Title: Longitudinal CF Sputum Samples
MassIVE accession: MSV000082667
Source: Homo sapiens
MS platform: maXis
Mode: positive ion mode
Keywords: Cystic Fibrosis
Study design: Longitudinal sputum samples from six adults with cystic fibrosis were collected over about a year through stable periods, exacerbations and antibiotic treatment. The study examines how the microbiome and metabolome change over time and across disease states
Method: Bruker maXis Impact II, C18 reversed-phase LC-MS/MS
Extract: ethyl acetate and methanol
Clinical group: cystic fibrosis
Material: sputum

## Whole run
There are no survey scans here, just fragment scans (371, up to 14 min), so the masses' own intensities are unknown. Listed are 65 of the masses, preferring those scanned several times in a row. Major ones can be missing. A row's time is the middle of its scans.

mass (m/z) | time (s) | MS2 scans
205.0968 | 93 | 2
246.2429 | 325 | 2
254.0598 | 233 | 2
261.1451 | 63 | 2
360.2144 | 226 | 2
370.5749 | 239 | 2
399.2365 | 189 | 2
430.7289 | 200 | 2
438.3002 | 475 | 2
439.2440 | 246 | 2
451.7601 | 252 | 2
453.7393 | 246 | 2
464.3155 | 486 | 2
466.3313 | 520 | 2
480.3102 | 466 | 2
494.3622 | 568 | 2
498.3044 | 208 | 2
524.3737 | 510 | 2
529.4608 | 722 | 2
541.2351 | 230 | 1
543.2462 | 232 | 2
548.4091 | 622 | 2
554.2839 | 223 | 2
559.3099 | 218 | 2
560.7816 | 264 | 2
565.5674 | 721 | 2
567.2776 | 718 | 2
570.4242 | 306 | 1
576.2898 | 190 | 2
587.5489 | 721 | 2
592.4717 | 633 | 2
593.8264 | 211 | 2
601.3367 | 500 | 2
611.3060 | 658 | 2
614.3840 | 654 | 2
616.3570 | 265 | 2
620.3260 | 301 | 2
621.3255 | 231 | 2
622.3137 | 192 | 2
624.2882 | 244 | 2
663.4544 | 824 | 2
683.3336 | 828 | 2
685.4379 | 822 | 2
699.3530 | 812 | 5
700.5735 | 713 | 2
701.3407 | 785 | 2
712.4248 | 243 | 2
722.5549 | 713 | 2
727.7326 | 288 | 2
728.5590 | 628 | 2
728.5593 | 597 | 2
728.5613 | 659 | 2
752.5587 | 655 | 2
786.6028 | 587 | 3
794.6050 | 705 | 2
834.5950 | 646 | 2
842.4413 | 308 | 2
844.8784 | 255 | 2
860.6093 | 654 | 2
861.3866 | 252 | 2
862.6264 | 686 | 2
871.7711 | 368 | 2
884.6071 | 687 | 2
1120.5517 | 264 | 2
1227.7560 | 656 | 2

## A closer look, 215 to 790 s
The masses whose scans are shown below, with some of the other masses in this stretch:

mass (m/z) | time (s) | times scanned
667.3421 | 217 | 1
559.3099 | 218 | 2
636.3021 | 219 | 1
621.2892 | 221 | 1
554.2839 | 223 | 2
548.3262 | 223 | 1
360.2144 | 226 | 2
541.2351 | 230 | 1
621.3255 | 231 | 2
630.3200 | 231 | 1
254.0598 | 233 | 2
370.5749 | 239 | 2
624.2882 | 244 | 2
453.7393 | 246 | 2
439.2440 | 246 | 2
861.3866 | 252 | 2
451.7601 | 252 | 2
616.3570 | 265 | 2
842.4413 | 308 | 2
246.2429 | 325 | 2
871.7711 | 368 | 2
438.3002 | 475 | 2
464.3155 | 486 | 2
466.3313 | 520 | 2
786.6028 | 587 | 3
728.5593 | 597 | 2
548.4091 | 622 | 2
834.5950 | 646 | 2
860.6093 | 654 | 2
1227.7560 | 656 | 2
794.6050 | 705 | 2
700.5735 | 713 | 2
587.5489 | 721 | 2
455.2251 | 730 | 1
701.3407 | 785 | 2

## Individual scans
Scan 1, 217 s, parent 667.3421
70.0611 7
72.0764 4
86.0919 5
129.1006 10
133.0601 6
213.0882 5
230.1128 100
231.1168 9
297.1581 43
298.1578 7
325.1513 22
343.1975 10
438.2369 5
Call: Ion formula probably C29H47N8O10+.
Annotated peaks: 298.1578 C22H20N+; 133.0601 C4H9N2O3+

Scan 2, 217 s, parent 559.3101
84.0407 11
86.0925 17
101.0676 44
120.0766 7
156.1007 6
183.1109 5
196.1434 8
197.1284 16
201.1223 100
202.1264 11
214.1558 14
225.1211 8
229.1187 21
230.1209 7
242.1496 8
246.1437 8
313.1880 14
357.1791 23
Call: C24H43N6O9+; most likely C24H42N6O9 as [M+H]+. No structure assigned.
Possible structures for C24H42N6O9 [M+H]+ (probability): 10% CC(C)CC(NC(=O)C(N)CC(=O)O)C(=O)NC(CCC(N)=O)C(=O)NC(CC(C)C)C(=O)NC(C)C(=O)O (in silico); 90% something else
Annotated peaks: 357.1791 C15H25N4O6+; 246.1437 C10H20N3O4+; 242.1496 C11H20N3O3+; 214.1558 C10H20N3O2+; 201.1223 C9H17N2O3+; 197.1284 C10H17N2O2+; 196.1434 C10H18N3O+; 156.1007 C8H14NO2+; 120.0766 C3H10N3O2+

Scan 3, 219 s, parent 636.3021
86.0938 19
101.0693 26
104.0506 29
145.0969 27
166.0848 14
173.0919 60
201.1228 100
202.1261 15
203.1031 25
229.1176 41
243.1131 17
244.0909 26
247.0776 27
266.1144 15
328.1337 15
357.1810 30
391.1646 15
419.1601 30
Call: C28H42N7O10+; most likely C28H41N7O10 as [M+H]+. No structure assigned.
Annotated peaks: 357.1810 C20H25N2O4+; 243.1131 C14H15N2O2+; 201.1228 C9H17N2O3+; 173.0919 C7H13N2O3+; 145.0969 C6H13N2O2+; 104.0506 C7H6N+

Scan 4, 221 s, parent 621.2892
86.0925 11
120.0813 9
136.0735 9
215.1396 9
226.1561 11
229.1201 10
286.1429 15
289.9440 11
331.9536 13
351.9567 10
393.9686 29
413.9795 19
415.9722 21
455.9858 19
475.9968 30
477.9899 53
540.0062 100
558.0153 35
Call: Small ions: 120.0813 C8H10N+.

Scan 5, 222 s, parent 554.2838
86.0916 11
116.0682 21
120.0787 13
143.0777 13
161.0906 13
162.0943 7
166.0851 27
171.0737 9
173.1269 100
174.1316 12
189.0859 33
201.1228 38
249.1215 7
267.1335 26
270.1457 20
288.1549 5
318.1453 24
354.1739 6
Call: C25H40N5O9+; most likely C25H39N5O9 as [M+H]+. No structure assigned.
Possible structures for C25H39N5O9 [M+H]+ (probability): 7% CC(C)CC(NC(=O)C(N)CO)C(=O)NC(CO)C(=O)NC(C(=O)NC(Cc1ccccc1)C(=O)O)C(C)O (in silico); 4% CCC(C)C(NC(=O)C(N)CO)C(=O)NC(CO)C(=O)NC(C(=O)NC(Cc1ccccc1)C(=O)O)C(C)O (in silico); 89% something else
Annotated peaks: 318.1453 C16H20N3O4+; 288.1549 C12H22N3O5+; 270.1457 C12H20N3O4+; 267.1335 C13H19N2O4+; 201.1228 C9H17N2O3+; 189.0859 C7H13N2O4+; 166.0851 C9H12NO2+

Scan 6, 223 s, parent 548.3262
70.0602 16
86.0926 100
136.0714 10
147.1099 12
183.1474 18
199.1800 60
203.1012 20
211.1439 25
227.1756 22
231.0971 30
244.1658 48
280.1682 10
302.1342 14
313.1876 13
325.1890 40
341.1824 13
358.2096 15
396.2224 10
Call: Ion formula probably C27H50NO8S+. This spectrum alone may not be enough to confirm it. Much of the strong signal is not assigned to this ion.

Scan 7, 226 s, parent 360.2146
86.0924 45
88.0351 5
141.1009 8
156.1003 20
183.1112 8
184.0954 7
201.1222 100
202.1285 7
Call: C16H30N3O6+; most likely C16H29N3O6 as [M+H]+. No structure assigned. This scan alone may not settle the call.
Annotated peaks: 201.1222 C9H17N2O3+; 184.0954 C9H14NO3+; 183.1112 C9H15N2O2+; 141.1009 C7H13N2O+

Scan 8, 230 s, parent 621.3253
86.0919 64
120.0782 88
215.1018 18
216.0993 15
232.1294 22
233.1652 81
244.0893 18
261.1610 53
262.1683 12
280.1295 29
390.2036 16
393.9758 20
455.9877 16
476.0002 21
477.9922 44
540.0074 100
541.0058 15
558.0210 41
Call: C29H45N6O9+; most likely C29H44N6O9 as [M+H]+. No structure assigned.
Possible structures for C29H44N6O9 [M+H]+ (probability): 8% CC(C)CC(NC(=O)C(N)Cc1ccccc1)C(=O)NC(CCC(=O)O)C(=O)NC(CC(N)=O)C(=O)NC(C(=O)O)C(C)C (in silico); 4% CCC(C)C(NC(=O)C(N)Cc1ccccc1)C(=O)NC(CCC(=O)O)C(=O)NC(CC(N)=O)C(=O)NC(C(=O)O)C(C)C (in silico); 88% something else
Annotated peaks: 390.2036 C20H28N3O5+; 280.1295 C13H18N3O4+; 261.1610 C15H21N2O2+; 233.1652 C14H21N2O+; 232.1294 C9H18N3O4+; 215.1018 C9H15N2O4+

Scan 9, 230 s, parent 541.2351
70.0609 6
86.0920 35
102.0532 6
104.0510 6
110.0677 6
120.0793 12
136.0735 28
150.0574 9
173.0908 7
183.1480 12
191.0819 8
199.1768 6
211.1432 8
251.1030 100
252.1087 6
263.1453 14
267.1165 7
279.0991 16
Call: C24H37N4O8S+; most likely C24H36N4O8S as [M+H]+. No structure assigned. Class: Polypeptides.
Possible structures for C24H36N4O8S [M+H]+ (probability): 10% CSCCC(NC(=O)C(CC(C)C)NC(=O)C(Cc1ccc(O)cc1)NC(=O)C(N)CC(=O)O)C(=O)O (in silico); 8% CCC(C)C(NC(=O)C(Cc1ccc(O)cc1)NC(=O)C(N)CC(=O)O)C(=O)NC(CCSC)C(=O)O (in silico); 82% something else
Annotated peaks: 263.1453 C16H23OS+; 251.1030 C12H15N2O4+; 211.1432 C11H19N2O2+; 191.0819 C10H11N2O2+; 183.1480 C10H19N2O+; 173.0908 C7H13N2O3+; 150.0574 C5H12NO2S+

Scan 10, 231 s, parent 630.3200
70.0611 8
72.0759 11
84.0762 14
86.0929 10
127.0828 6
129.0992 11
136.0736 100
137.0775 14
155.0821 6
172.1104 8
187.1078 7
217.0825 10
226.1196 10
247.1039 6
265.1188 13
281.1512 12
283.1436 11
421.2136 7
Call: Ion formula probably C31H44N5O9+. This scan alone may not settle the call.
Annotated peaks: 283.1436 C17H19N2O2+; 265.1188 C13H17N2O4+; 247.1039 C8H15N4O5+; 217.0825 C8H13N2O5+; 187.1078 C8H15N2O3+; 155.0821 C7H11N2O2+

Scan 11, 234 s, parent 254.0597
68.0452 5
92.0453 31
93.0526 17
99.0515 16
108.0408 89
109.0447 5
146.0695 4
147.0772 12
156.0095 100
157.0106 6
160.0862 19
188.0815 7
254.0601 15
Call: C10H12N3O3S+; most likely C10H11N3O3S as [M+H]+. No structure assigned. Class: Benzene and substituted derivatives.
Annotated peaks: 254.0601 C10H12N3O3S+ (precursor); 188.0815 C10H10N3O+ (loss of H2O2S); 160.0862 C9H10N3+ (loss of CH2O3S)

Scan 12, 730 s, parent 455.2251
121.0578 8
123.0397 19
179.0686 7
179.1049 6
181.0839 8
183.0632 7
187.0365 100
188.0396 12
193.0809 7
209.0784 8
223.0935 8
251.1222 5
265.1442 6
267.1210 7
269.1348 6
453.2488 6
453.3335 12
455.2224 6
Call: C21H36NaO9+; most likely C21H36O9 as [M+Na]+. No structure assigned. This scan alone may not settle the call.
Annotated peaks: 455.2224 C21H36NaO9+ (precursor); 269.1348 C12H22NaO5+; 265.1442 C15H21O4+; 223.0935 C10H16NaO4+; 209.0784 C9H14NaO4+; 183.0632 C7H12NaO4+; 181.0839 C8H14NaO3+; 179.1049 C9H16NaO2+

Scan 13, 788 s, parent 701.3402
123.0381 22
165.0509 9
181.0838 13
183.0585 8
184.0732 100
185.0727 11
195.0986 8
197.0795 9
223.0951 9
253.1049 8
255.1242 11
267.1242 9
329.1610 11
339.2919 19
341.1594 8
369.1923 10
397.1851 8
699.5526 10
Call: Formula candidates: C42H48F3N2O2S+, score 0.83. The first would be C42H47F3N2O2S as [M+H]+. Assuming C42H48F3N2O2S+: assigned ions: 267.1242 C12H21F2O2S+, 255.1242 C11H21F2O2S+, 181.0838 C8H12F3O+, 123.0381 C3H8FN2S+.

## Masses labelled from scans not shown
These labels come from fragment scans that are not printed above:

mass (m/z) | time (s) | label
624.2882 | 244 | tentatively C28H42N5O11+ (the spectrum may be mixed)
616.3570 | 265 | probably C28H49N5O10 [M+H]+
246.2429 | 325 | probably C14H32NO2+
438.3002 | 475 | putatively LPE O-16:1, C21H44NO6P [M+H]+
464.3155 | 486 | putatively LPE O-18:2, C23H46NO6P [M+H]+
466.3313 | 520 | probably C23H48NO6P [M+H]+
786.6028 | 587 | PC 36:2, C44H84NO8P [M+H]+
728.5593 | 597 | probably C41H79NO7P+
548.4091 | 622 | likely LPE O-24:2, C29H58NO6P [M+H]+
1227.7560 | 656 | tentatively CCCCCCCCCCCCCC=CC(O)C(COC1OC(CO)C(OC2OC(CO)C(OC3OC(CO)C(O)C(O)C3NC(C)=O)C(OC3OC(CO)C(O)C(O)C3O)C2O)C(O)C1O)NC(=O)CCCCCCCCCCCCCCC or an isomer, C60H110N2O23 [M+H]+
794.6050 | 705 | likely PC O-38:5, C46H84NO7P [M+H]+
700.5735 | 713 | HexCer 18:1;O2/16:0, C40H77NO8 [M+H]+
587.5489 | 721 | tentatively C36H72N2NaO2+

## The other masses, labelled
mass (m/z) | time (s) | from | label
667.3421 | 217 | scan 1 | tentatively C29H47N8O10+
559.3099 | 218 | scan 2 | probably C24H42N6O9 [M+H]+
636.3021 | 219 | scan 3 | probably C28H41N7O10 [M+H]+
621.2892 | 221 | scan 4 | unassigned
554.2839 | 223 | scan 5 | probably C25H39N5O9 [M+H]+
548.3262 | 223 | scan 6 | tentatively C27H50NO8S+ (the spectrum may be mixed)
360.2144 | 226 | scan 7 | probably C16H29N3O6 [M+H]+
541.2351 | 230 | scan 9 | probably C24H36N4O8S [M+H]+
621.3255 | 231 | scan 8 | probably C29H44N6O9 [M+H]+
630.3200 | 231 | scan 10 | tentatively C31H44N5O9+
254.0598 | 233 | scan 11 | probably C10H11N3O3S [M+H]+
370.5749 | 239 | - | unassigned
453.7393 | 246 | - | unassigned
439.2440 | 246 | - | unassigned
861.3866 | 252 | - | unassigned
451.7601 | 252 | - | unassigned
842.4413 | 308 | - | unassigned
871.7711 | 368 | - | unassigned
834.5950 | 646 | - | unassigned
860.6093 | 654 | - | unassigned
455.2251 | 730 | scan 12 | probably C21H36O9 [M+Na]+
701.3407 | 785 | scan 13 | unassigned